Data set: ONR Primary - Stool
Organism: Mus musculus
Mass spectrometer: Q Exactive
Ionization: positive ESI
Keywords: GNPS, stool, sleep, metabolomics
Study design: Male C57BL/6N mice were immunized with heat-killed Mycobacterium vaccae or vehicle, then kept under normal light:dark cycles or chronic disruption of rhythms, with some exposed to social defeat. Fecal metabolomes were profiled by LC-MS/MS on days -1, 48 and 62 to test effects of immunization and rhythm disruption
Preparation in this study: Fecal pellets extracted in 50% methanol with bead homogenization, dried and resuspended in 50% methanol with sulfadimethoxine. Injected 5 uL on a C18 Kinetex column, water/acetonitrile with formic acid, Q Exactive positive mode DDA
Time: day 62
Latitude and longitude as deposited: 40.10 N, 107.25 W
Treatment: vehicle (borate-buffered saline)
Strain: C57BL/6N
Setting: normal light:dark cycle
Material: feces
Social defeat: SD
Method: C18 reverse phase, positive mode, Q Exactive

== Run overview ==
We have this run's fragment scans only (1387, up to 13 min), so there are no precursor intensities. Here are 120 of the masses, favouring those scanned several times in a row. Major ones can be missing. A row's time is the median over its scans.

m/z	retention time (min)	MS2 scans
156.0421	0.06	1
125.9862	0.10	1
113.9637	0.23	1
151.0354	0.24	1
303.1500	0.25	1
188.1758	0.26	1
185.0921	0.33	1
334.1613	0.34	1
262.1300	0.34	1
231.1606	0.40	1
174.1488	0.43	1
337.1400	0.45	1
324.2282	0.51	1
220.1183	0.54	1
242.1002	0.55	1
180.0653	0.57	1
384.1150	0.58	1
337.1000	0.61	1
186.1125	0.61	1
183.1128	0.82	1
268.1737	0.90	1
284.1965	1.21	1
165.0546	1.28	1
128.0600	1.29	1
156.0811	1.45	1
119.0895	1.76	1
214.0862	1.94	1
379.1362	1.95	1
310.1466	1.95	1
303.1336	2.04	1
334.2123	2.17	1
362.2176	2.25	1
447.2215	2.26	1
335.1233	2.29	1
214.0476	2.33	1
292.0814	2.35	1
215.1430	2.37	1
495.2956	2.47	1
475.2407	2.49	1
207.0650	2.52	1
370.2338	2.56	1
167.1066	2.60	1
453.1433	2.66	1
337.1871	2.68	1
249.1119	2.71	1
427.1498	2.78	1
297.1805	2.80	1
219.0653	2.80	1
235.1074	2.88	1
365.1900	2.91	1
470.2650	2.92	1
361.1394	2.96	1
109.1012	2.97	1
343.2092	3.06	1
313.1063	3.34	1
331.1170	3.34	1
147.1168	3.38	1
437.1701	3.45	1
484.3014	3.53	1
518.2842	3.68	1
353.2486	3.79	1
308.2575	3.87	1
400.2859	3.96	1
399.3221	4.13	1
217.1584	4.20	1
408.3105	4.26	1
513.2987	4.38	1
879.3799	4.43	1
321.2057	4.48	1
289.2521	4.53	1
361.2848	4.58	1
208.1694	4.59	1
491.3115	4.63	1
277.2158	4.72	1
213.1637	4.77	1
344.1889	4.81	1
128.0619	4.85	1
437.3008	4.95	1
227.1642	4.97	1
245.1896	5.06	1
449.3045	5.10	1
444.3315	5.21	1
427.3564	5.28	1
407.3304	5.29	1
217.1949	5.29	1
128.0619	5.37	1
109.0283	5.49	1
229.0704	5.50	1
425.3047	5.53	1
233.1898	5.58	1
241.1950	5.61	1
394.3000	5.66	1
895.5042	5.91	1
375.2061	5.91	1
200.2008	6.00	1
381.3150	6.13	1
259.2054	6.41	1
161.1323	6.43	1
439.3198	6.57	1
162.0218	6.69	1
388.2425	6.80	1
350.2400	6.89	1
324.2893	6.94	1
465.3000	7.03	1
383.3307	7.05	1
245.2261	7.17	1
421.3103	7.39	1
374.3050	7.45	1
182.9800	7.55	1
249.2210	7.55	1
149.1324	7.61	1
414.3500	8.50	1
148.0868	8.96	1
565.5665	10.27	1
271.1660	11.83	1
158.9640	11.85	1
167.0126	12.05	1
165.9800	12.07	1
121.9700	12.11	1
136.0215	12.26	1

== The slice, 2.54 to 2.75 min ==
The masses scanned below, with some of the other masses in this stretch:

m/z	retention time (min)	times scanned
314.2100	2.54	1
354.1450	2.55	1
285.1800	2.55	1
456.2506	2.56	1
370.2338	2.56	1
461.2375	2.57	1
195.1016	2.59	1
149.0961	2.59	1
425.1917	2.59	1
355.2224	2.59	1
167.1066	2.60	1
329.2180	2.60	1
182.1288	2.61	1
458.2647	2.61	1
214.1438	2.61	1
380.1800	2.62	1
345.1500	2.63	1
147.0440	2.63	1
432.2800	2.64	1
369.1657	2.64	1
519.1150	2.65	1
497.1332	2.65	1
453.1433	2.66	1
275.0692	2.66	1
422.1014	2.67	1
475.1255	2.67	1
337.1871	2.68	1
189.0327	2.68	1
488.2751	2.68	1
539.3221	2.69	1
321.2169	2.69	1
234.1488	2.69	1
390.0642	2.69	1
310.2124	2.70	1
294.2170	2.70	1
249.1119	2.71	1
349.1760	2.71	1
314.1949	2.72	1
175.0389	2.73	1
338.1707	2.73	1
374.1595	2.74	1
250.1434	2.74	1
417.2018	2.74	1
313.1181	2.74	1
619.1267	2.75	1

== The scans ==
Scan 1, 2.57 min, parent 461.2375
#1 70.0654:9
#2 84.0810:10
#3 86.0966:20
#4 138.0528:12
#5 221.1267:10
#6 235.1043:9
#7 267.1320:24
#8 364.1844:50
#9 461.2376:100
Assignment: C21H34N4NaO6+; most likely C21H34N4O6 as [M+Na]+. No structure assigned. Estimated probability 0.97.
Peak formulas, by exact mass: m/z 461.2376 C21H34N4NaO6+ precursor; m/z 364.1844 C16H27N3NaO5+ loss of C5H7NO; m/z 267.1320 C11H20N2NaO4+; m/z 235.1043 C7H15N4O5+; m/z 221.1267 C10H18N2NaO2+; m/z 138.0528 C5H9NNaO2+; m/z 86.0966 C5H12N+; m/z 84.0810 C5H10N+; m/z 70.0654 C4H8N+

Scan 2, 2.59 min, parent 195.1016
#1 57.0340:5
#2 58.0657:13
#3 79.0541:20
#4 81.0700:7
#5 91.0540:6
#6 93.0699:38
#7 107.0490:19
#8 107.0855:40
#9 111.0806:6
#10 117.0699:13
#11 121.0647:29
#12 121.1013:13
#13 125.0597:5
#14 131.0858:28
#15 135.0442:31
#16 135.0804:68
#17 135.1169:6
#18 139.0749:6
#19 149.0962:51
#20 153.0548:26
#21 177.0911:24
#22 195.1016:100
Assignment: Ion formula C11H15O3+; adduct and structure open. Estimated probability 1.00.
Peak formulas, by exact mass: m/z 195.1016 C11H15O3+ precursor; m/z 177.0911 C11H13O2+ loss of H2O; m/z 153.0548 C8H9O3+ loss of C3H6; m/z 149.0962 C10H13O+ loss of CH2O2; m/z 139.0749 C8H11O2+ loss of C3H4O; m/z 135.0804 C9H11O+ loss of C2H4O2; m/z 135.0442 C8H7O2+ loss of C3H8O; m/z 131.0858 C10H11+ loss of CH2O2 + H2O; m/z 125.0597 C7H9O2+ loss of C4H6O; m/z 121.1013 C9H13+ loss of C2H2O3; m/z 121.0647 C8H9O+ loss of C3H6O2; m/z 117.0699 C9H9+ loss of C2H6O3; m/z 111.0806 C7H11O+ loss of C4H4O2; m/z 107.0855 C8H11+ loss of C3H4O3; m/z 107.0490 C7H7O+ loss of C4H8O2; m/z 93.0699 C7H9+; m/z 91.0540 C7H7+; m/z 81.0700 C6H9+; m/z 79.0541 C6H7+; m/z 57.0340 C3H5O+

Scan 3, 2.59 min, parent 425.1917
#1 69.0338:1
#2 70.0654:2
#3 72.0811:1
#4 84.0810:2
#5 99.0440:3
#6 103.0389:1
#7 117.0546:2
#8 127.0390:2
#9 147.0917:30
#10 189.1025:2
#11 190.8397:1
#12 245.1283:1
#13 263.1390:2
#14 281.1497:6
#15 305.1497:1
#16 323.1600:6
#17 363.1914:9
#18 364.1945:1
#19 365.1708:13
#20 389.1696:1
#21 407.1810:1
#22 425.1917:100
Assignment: C20H29N2O8+; most likely C20H28N2O8 as [M+H]+. No structure assigned. Estimated probability 0.97. Likely class: Benzimidazoles.
Peak formulas, by exact mass: m/z 425.1917 C20H29N2O8+ precursor; m/z 365.1708 C18H25N2O6+ loss of C2H4O2; m/z 363.1914 C19H27N2O5+ loss of CH2O3; m/z 323.1600 C16H23N2O5+; m/z 281.1497 C14H21N2O4+; m/z 263.1390 C14H19N2O3+; m/z 189.1025 C11H13N2O+; m/z 147.0917 C9H11N2+; m/z 127.0390 C6H7O3+; m/z 117.0546 C5H9O3+; m/z 99.0440 C5H7O2+; m/z 84.0810 C5H10N+; m/z 70.0654 C4H8N+

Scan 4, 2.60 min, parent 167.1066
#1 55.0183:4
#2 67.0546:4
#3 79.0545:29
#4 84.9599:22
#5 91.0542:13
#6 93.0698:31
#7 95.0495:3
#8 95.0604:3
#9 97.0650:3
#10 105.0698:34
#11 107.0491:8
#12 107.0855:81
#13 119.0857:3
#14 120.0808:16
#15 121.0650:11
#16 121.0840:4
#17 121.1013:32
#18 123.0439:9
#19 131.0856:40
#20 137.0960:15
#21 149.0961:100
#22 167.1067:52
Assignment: C10H15O2+ fits the precursor's mass; [M+H]+ of C10H14O2. Structure not assigned.
Peak formulas, by exact mass: m/z 167.1067 C10H15O2+ precursor; m/z 149.0961 C10H13O+ loss of H2O; m/z 137.0960 C9H13O+ loss of CH2O; m/z 131.0856 C10H11+ loss of 2 H2O; m/z 123.0439 C7H7O2+ loss of C3H8; m/z 121.1013 C9H13+ loss of CH2O2; m/z 121.0650 C8H9O+ loss of C2H6O; m/z 107.0855 C8H11+ loss of C2H4O2; m/z 107.0491 C7H7O+ loss of C3H8O; m/z 105.0698 C8H9+ loss of C2H6O2; m/z 93.0698 C7H9+ loss of C3H6O2; m/z 91.0542 C7H7+ loss of C3H8O2; m/z 79.0545 C6H7+ loss of C4H8O2; m/z 67.0546 C5H7+

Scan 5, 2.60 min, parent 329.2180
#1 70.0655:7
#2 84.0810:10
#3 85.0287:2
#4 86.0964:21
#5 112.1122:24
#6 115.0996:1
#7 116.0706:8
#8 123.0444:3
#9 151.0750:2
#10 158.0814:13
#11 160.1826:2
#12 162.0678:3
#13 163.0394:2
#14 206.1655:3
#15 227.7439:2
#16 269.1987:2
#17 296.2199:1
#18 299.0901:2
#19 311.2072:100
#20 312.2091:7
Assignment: Best formula C15H28N4O4 as [M+H]+; not identified further.
Peak formulas, by exact mass: m/z 311.2072 C15H27N4O3+ loss of H2O; m/z 158.0814 C7H12NO3+; m/z 116.0706 C5H10NO2+; m/z 112.1122 C7H14N+; m/z 86.0964 C5H12N+; m/z 84.0810 C5H10N+; m/z 70.0655 C4H8N+

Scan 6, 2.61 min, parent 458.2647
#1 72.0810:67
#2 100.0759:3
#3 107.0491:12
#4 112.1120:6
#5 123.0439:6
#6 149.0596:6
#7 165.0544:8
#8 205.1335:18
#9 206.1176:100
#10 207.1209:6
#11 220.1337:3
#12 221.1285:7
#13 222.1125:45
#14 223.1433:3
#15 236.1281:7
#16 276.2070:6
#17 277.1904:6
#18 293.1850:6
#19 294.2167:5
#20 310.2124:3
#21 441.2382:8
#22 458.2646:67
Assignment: C25H36N3O5+; most likely C25H35N3O5 as [M+H]+. No structure assigned. Estimated probability 0.99. Likely class: Phenols.
Peak formulas, by exact mass: m/z 458.2646 C25H36N3O5+ precursor; m/z 441.2382 C25H33N2O5+ loss of NH3; m/z 294.2167 C16H28N3O2+; m/z 293.1850 C16H25N2O3+; m/z 277.1904 C16H25N2O2+; m/z 276.2070 C16H26N3O+; m/z 236.1281 C13H18NO3+; m/z 222.1125 C12H16NO3+; m/z 221.1285 C12H17N2O2+; m/z 206.1176 C12H16NO2+; m/z 205.1335 C12H17N2O+; m/z 165.0544 C9H9O3+; m/z 149.0596 C9H9O2+; m/z 123.0439 C7H7O2+; m/z 112.1120 C7H14N+; m/z 107.0491 C7H7O+; m/z 72.0810 C4H10N+
Candidates for C25H35N3O5 [M+H]+, with the chance of each: NCCCCN(CCCNC(=O)CCc1ccc(O)cc1)C(=O)CCc1ccc(O)c(O)c1 (in silico): 10%; NCCCCN(CCCNC(=O)CCc1ccc(O)c(O)c1)C(=O)CCc1ccc(O)cc1 (in silico): 6%; none of these: 84%

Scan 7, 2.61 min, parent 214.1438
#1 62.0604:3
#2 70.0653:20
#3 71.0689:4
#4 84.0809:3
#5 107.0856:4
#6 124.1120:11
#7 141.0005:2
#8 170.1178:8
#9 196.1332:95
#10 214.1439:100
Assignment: Ion formula C11H20NO3+; adduct and structure open. Estimated probability 0.99.
Peak formulas, by exact mass: m/z 214.1439 C11H20NO3+ precursor; m/z 196.1332 C11H18NO2+ loss of H2O; m/z 170.1178 C9H16NO2+ loss of C2H4O; m/z 124.1120 C8H14N+ loss of C3H6O3; m/z 70.0653 C4H8N+

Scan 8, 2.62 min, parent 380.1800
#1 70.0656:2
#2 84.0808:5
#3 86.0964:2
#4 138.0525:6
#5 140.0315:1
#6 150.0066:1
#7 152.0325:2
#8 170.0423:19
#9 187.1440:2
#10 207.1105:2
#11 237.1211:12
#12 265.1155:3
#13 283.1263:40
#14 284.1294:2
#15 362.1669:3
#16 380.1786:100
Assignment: C16H27N3NaO6+; most likely C16H27N3O6 as [M+Na]+. No structure assigned. Estimated probability 0.98. Likely class: Carboxylic acids and derivatives.
Peak formulas, by exact mass: m/z 380.1786 C16H27N3NaO6+ precursor; m/z 283.1263 C11H20N2NaO5+ loss of C5H7NO; m/z 265.1155 C11H18N2NaO4+; m/z 237.1211 C10H18N2NaO3+; m/z 187.1440 C9H19N2O2+; m/z 170.0423 C5H9NNaO4+; m/z 152.0325 C5H7NNaO3+; m/z 138.0525 C5H9NNaO2+; m/z 86.0964 C5H12N+; m/z 84.0808 C5H10N+; m/z 70.0656 C4H8N+

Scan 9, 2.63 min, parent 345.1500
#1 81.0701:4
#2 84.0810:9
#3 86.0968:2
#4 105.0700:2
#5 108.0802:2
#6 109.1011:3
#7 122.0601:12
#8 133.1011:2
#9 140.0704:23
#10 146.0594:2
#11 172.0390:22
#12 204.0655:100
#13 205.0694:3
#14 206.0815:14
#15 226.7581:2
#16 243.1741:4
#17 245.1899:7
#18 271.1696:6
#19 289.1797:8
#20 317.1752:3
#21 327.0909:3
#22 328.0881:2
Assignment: By mass alone: 140.0704 C7H10NO2+, 122.0601 C7H8NO+, 84.0810 C5H10N+. No formula scored well. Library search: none.

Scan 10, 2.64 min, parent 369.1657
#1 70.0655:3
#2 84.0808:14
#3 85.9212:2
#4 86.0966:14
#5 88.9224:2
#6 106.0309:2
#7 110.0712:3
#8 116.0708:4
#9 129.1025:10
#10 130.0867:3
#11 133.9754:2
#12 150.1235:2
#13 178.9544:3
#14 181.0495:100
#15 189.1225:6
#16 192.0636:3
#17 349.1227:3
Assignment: C17H25N2O7+; most likely C17H24N2O7 as [M+H]+. No structure assigned. Estimated probability 0.96. Likely class: Carboxylic acids and derivatives.
Peak formulas, by exact mass: m/z 189.1225 C8H17N2O3+; m/z 181.0495 C9H9O4+; m/z 129.1025 C6H13N2O+; m/z 86.0966 C5H12N+; m/z 84.0808 C5H10N+
Candidates for C17H24N2O7 [M+H]+, with the chance of each: COc1cc(C(=O)NCCCCC(NC(C)=O)C(=O)O)cc(OC)c1O (in silico): 21%; none of these: 79%

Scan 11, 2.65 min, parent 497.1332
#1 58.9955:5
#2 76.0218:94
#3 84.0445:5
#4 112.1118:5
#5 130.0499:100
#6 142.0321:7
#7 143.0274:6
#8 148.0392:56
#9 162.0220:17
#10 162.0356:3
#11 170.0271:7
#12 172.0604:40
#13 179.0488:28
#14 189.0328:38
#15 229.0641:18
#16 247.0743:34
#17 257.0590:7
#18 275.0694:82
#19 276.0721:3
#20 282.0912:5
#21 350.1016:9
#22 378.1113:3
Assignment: C20H25N4O9S+; most likely C20H24N4O9S as [M+H]+. No structure assigned. Estimated probability 0.80. Likely class: Carboxylic acids and derivatives.
Peak formulas, by exact mass: m/z 350.1016 C12H20N3O7S+; m/z 282.0912 C12H16N3O3S+; m/z 247.0743 C9H15N2O4S+; m/z 172.0604 C7H10NO4+; m/z 170.0271 C7H8NO2S+; m/z 162.0220 C5H8NO3S+; m/z 148.0392 C8H6NO2+; m/z 143.0274 C5H7N2OS+; m/z 142.0321 C6H8NOS+; m/z 130.0499 C5H8NO3+; m/z 112.1118 C7H14N+; m/z 84.0445 C4H6NO+; m/z 76.0218 C2H6NS+; m/z 58.9955 C2H3S+

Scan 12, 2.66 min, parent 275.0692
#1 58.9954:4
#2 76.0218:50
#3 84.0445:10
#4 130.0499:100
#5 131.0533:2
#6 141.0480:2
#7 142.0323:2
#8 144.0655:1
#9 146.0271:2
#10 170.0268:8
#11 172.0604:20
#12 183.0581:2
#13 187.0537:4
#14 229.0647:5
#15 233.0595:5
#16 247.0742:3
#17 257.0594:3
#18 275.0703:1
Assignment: Ion formula C10H15N2O5S+; adduct and structure open. Estimated probability 0.99. Likely class: Carboxylic acids and derivatives.
Peak formulas, by exact mass: m/z 275.0703 C10H15N2O5S+ precursor; m/z 233.0595 C8H13N2O4S+ loss of C2H2O; m/z 229.0647 C9H13N2O3S+ loss of CH2O2; m/z 172.0604 C7H10NO4+; m/z 170.0268 C7H8NO2S+; m/z 130.0499 C5H8NO3+; m/z 84.0445 C4H6NO+; m/z 76.0218 C2H6NS+

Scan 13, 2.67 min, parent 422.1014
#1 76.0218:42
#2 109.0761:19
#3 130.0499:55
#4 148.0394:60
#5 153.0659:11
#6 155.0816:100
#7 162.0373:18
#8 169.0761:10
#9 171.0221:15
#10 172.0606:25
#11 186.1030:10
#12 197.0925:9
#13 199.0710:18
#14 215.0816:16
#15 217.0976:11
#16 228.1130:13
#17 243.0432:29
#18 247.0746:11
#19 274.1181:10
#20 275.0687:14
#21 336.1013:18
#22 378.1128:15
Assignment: Neutral losses: CO2 to 378.1128, C3H2O3 to 336.1013. Ranked ion formulas (unconfirmed): C18H20N3O7S+, score 0.83. Top candidate: [M+H]+ of C18H19N3O7S. Assuming C18H20N3O7S+: peaks explained: 378.1128 C17H20N3O5S+, 336.1013 C15H18N3O4S+, 274.1181 C14H16N3O3+, 228.1130 C13H14N3O+, 217.0976 C12H13N2O2+, 215.0816 C12H11N2O2+, 199.0710 C8H11N2O4+, 197.0925 C9H13N2O3+, 186.1030 C11H12N3+, 172.0606 C7H10NO4+, 169.0761 C11H9N2+, 162.0373 C9H8NS+, 155.0816 C7H11N2O2+, 153.0659 C7H9N2O2+, 148.0394 C8H6NO2+, 130.0499 C5H8NO3+, 109.0761 C6H9N2+, 76.0218 C2H6NS+. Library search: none.

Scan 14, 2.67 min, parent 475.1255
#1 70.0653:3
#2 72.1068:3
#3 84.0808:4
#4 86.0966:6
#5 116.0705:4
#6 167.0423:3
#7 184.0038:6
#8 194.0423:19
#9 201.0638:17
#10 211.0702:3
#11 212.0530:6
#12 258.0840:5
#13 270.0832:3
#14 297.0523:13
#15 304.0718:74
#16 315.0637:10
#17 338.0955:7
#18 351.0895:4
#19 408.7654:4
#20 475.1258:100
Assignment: Ion formula probably C19H24N4NaO7S+. Another ion of the same compound would help confirm this. Estimated probability 0.72.
Peak formulas, by exact mass: m/z 475.1258 C19H24N4NaO7S+ precursor; m/z 258.0840 C11H13N3NaO3+; m/z 201.0638 C9H10N2NaO2+; m/z 194.0423 C7H9NNaO4+; m/z 167.0423 C5H8N2NaO3+; m/z 116.0705 C5H10NO2+; m/z 86.0966 C5H12N+; m/z 84.0808 C5H10N+; m/z 70.0653 C4H8N+

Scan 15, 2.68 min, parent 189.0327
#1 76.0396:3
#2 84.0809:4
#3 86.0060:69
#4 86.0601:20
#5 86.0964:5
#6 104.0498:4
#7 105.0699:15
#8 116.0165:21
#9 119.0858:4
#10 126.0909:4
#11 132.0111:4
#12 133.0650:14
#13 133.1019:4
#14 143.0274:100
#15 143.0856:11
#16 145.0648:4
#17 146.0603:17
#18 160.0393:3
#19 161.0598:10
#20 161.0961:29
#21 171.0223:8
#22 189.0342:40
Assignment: Ion formula probably C6H9N2O3S+. Estimated probability 0.82.
Peak formulas, by exact mass: m/z 189.0342 C6H9N2O3S+ precursor; m/z 171.0223 C6H7N2O2S+ loss of H2O; m/z 143.0274 C5H7N2OS+ loss of CH2O2; m/z 132.0111 C4H6NO2S+ loss of C2H3NO; m/z 116.0165 C4H6NOS+ loss of C2H3NO2; m/z 86.0601 C4H8NO+; m/z 86.0060 C3H4NS+
Candidates for C6H8N2O3S [M+H]+, with the chance of each: O=C(O)CNC(=O)C1CSC=N1 (in silico): 15%; 2-[[2-(cyanomethylsulfanyl)acetyl]amino]acetic acid, N#CCSCC(=O)NCC(=O)O: 6%; none of these: 79%

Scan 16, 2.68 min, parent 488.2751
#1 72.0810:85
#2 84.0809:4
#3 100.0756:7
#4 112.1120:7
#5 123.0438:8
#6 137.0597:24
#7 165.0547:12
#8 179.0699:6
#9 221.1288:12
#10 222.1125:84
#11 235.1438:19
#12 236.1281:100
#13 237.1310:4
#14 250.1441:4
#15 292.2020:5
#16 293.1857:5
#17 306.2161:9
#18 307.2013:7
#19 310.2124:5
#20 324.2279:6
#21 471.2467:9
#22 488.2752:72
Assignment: Ion formula C26H38N3O6+; adduct and structure open. Estimated probability 0.98.
Peak formulas, by exact mass: m/z 488.2752 C26H38N3O6+ precursor; m/z 324.2279 C17H30N3O3+; m/z 310.2124 C16H28N3O3+; m/z 307.2013 C17H27N2O3+; m/z 293.1857 C16H25N2O3+; m/z 292.2020 C16H26N3O2+; m/z 250.1441 C14H20NO3+; m/z 236.1281 C13H18NO3+; m/z 235.1438 C13H19N2O2+; m/z 222.1125 C12H16NO3+; m/z 221.1288 C12H17N2O2+; m/z 179.0699 C10H11O3+; m/z 165.0547 C9H9O3+; m/z 137.0597 C8H9O2+; m/z 123.0438 C7H7O2+; m/z 112.1120 C7H14N+; m/z 100.0756 C5H10NO+; m/z 84.0809 C5H10N+; m/z 72.0810 C4H10N+

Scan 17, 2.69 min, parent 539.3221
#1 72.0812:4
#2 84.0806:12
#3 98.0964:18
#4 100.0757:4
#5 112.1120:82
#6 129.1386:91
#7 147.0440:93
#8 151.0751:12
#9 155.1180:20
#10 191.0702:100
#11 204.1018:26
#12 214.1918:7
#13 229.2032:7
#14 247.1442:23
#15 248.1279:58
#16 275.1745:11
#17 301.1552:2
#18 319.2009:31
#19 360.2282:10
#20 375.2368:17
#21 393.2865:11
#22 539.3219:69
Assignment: C30H43N4O5+; most likely C30H42N4O5 as [M+H]+. No structure assigned. Estimated probability 0.97.
Peak formulas, by exact mass: m/z 539.3219 C30H43N4O5+ precursor; m/z 393.2865 C21H37N4O3+; m/z 360.2282 C20H30N3O3+; m/z 319.2009 C18H27N2O3+; m/z 275.1745 C16H23N2O2+; m/z 248.1279 C14H18NO3+; m/z 247.1442 C14H19N2O2+; m/z 229.2032 C11H25N4O+; m/z 214.1918 C11H24N3O+; m/z 204.1018 C12H14NO2+; m/z 191.0702 C11H11O3+; m/z 155.1180 C8H15N2O+; m/z 151.0751 C9H11O2+; m/z 147.0440 C9H7O2+; m/z 129.1386 C7H17N2+; m/z 112.1120 C7H14N+; m/z 98.0964 C6H12N+; m/z 84.0806 C5H10N+
Candidates for C30H42N4O5 [M+H]+, with the chance of each: COc1ccc(C=CC(=O)N2CCCCNCCCNC(c3ccc(O)cc3)CC(=O)NCCC2)cc1OC (in silico): 13%; none of these: 87%

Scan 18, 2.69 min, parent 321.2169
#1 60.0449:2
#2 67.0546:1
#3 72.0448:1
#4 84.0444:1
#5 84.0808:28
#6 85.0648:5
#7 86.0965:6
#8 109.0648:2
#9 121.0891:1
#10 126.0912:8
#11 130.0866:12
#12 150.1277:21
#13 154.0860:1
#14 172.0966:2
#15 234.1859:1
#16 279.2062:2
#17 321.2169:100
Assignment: Ion formula probably C18H29N2O3+. Another ion of the same compound would help confirm this. Estimated probability 0.51.
Peak formulas, by exact mass: m/z 321.2169 C18H29N2O3+ precursor; m/z 279.2062 C16H27N2O2+ loss of C2H2O; m/z 234.1859 C15H24NO+ loss of C3H5NO2; m/z 172.0966 C8H14NO3+; m/z 154.0860 C8H12NO2+; m/z 150.1277 C10H16N+; m/z 130.0866 C6H12NO2+; m/z 126.0912 C7H12NO+; m/z 109.0648 C7H9O+; m/z 86.0965 C5H12N+; m/z 85.0648 C5H9O+; m/z 84.0808 C5H10N+; m/z 84.0444 C4H6NO+; m/z 67.0546 C5H7+; m/z 60.0449 C2H6NO+

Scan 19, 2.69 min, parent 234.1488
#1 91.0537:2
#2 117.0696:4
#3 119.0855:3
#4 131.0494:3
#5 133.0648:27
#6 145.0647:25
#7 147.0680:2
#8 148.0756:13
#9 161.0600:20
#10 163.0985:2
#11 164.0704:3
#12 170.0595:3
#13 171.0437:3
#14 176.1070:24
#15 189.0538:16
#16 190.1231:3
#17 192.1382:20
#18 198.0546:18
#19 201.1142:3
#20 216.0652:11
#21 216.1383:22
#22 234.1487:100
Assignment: Ion formula C14H20NO2+; adduct and structure open. Estimated probability 0.99.
Peak formulas, by exact mass: m/z 234.1487 C14H20NO2+ precursor; m/z 216.1383 C14H18NO+ loss of H2O; m/z 201.1142 C13H15NO+•; m/z 192.1382 C12H18NO+ loss of C2H2O; m/z 190.1231 C12H16NO+ loss of C2H4O; m/z 176.1070 C11H14NO+ loss of C3H6O; m/z 164.0704 C9H10NO2+ loss of C5H10; m/z 161.0600 C10H9O2+ loss of C4H11N; m/z 148.0756 C9H10NO+ loss of C5H10O; m/z 145.0647 C10H9O+ loss of C4H11NO; m/z 133.0648 C9H9O+; m/z 131.0494 C9H7O+; m/z 119.0855 C9H11+; m/z 117.0696 C9H9+; m/z 91.0537 C7H7+

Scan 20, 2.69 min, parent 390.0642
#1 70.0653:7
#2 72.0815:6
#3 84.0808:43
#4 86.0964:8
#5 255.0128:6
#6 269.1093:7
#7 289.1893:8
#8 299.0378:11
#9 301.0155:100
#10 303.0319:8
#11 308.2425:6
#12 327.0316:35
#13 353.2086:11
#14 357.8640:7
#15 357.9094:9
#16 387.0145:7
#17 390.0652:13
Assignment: Ranked ion formulas (unconfirmed): C18H16NO7S+, score 0.79. Top candidate: [M+H]+ of C18H15NO7S. Assuming C18H16NO7S+: assigned ions: 327.0316 C17H11O5S+, 303.0319 C15H11O5S+, 301.0155 C15H9O5S+, 299.0378 C16H11O4S+, 70.0653 C4H8N+. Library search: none.

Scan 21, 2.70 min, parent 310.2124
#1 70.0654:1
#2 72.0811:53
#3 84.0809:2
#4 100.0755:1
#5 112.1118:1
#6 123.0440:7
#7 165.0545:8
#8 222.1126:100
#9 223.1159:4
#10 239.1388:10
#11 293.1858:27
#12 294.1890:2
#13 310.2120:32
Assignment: [M+H]+ of C16H27N3O3; best candidate, uncertain: NCCCCNCCCNC(=O)CCc1ccc(O)c(O)c1. Estimated probability 0.55.
Peak formulas, by exact mass: m/z 310.2120 C16H28N3O3+ precursor; m/z 293.1858 C16H25N2O3+ loss of NH3; m/z 239.1388 C12H19N2O3+ loss of C4H9N; m/z 222.1126 C12H16NO3+ loss of C4H12N2; m/z 165.0545 C9H9O3+; m/z 123.0440 C7H7O2+; m/z 72.0811 C4H10N+
Candidates for C16H27N3O3 [M+H]+, with the chance of each: NCCCCNCCCNC(=O)CCc1ccc(O)c(O)c1: 55%; NCCCNCCCCNC(=O)CCc1ccc(O)c(O)c1: 27%; none of these: 18%

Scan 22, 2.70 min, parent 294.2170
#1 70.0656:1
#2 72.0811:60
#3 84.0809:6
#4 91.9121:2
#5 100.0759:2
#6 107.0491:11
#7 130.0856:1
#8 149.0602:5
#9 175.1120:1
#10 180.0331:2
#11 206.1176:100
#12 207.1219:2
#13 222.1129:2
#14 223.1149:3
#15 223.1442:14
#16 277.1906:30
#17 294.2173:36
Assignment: C16H28N3O2+; most likely C16H27N3O2 as [M+H]+. No structure assigned. Estimated probability 0.99.
Peak formulas, by exact mass: m/z 294.2173 C16H28N3O2+ precursor; m/z 277.1906 C16H25N2O2+ loss of NH3; m/z 223.1442 C12H19N2O2+ loss of C4H9N; m/z 206.1176 C12H16NO2+ loss of C4H12N2; m/z 149.0602 C9H9O2+; m/z 107.0491 C7H7O+; m/z 84.0809 C5H10N+; m/z 72.0811 C4H10N+
Candidates for C16H27N3O2 [M+H]+, with the chance of each: NCCCCNCCCNC(=O)CCc1ccc(O)cc1 (in silico): 19%; NCCCNCCCCNC(=O)CCc1ccc(O)cc1 (in silico): 5%; none of these: 76%

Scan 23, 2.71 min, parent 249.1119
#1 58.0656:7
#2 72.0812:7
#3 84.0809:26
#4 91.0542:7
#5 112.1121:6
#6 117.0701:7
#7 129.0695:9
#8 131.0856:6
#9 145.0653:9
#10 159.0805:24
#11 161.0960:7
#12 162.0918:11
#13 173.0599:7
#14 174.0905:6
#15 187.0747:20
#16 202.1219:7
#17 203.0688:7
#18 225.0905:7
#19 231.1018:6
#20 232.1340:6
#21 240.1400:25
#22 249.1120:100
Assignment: Neutral losses: H2O to 231.1018, C5H8O4 to 117.0701. By mass alone: 131.0856 C10H11+, 129.0695 C10H9+, 117.0701 C9H9+, 112.1121 C7H14N+, 91.0542 C7H7+, 84.0809 C5H10N+, 72.0812 C4H10N+, 58.0656 C3H8N+. No formula scored well. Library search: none.

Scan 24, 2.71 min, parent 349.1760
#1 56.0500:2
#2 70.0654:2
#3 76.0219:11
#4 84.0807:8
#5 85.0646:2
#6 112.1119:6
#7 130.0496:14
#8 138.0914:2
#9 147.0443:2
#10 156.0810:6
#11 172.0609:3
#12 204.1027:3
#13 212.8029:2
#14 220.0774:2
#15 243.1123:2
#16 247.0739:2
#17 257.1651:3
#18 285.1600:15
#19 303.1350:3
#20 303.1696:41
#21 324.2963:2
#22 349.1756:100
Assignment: Ion formula C18H25N2O5+; adduct and structure open. Estimated probability 0.98.
Peak formulas, by exact mass: m/z 349.1756 C18H25N2O5+ precursor; m/z 303.1696 C17H23N2O3+ loss of CH2O2; m/z 303.1350 C16H19N2O4+ loss of C2H6O; m/z 285.1600 C17H21N2O2+ loss of CH2O2 + H2O; m/z 257.1651 C16H21N2O+ loss of C2H4O4; m/z 243.1123 C14H15N2O2+; m/z 204.1027 C12H14NO2+; m/z 172.0609 C7H10NO4+; m/z 156.0810 C11H10N+; m/z 147.0443 C9H7O2+; m/z 138.0914 C8H12NO+; m/z 130.0496 C5H8NO3+; m/z 112.1119 C7H14N+; m/z 85.0646 C5H9O+; m/z 84.0807 C5H10N+; m/z 70.0654 C4H8N+; m/z 56.0500 C3H6N+
Candidates for C18H24N2O5 [M+H]+, with the chance of each: Enalaprilat, CC(NC(CCc1ccccc1)C(=O)O)C(=O)N1CCCC1C(=O)O: 23%; Funebrine, CC1OC(=O)C(N=Cc2ccc(CO)n2C2C(=O)OC(C)C2C)C1C: 7%; none of these: 70%

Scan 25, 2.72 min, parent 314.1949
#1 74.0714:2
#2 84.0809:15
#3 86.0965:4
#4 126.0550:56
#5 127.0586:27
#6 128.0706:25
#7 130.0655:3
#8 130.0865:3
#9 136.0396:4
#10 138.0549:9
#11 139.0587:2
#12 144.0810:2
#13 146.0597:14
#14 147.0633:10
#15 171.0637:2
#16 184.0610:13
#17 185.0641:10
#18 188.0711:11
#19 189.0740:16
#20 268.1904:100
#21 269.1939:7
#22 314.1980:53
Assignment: Neutral losses: CH2O2 to 268.1904. By mass alone: 138.0549 C7H8NO2+, 128.0706 C6H10NO2+, 126.0550 C6H8NO2+, 84.0809 C5H10N+. Ranked ion formulas (unconfirmed): C16H28NO5+, score 0.45. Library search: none.

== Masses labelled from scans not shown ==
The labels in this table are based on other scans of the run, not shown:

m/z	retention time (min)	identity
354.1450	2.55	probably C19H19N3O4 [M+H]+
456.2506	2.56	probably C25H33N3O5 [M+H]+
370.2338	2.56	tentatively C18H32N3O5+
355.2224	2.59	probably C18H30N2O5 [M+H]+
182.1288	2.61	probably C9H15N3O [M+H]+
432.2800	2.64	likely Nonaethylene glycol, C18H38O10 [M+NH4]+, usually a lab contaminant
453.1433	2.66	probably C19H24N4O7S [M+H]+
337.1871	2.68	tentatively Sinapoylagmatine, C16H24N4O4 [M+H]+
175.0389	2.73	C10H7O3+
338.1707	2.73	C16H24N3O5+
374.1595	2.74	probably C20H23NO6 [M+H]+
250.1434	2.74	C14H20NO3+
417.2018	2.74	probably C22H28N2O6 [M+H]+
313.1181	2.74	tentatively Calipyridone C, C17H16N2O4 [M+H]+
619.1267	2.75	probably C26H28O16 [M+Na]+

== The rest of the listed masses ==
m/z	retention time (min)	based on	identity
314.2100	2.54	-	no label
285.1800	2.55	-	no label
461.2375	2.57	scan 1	probably C21H34N4O6 [M+Na]+
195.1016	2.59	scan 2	C11H15O3+
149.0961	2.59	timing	probably [M+H-H2O]+ of the molecule that gives 167.1066 (C10H14O2)
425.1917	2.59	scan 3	probably C20H28N2O8 [M+H]+
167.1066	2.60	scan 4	probably C10H14O2 [M+H]+
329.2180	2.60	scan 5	probably C15H28N4O4 [M+H]+
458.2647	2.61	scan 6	probably C25H35N3O5 [M+H]+
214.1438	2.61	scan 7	C11H20NO3+
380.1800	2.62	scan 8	probably C16H27N3O6 [M+Na]+
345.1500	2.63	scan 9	no label
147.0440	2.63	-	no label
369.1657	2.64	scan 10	probably C17H24N2O7 [M+H]+
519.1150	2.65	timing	probably [M+Na]+ of the molecule that gives 497.1332 (C20H24N4O9S)
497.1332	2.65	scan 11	probably C20H24N4O9S [M+H]+
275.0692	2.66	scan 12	C10H15N2O5S+
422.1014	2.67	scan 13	no label
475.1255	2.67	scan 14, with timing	probably [M+Na]+ of the molecule that gives 453.1433 (C19H24N4O7S)
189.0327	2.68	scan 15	tentatively C6H9N2O3S+
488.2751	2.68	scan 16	C26H38N3O6+
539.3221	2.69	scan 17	probably C30H42N4O5 [M+H]+
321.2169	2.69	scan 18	tentatively C18H29N2O3+
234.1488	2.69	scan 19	C14H20NO2+
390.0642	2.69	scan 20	no label
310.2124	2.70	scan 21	tentatively NCCCCNCCCNC(=O)CCc1ccc(O)c(O)c1, C16H27N3O3 [M+H]+
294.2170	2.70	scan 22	probably C16H27N3O2 [M+H]+
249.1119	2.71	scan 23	no label
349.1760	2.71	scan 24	C18H25N2O5+
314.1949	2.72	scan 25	no label

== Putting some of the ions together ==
- At 2.60 min, 2 masses probably come from one molecule, C10H14O2: 167.1066 [M+H]+ and 149.0961 [M+H-H2O]+.
- At 2.65 min, 2 masses probably come from one molecule, C20H24N4O9S: 497.1332 [M+H]+ and 519.1150 [M+Na]+.
- At 2.66 min, 2 masses probably come from one molecule, C19H24N4O7S: 453.1433 [M+H]+ and 475.1255 [M+Na]+.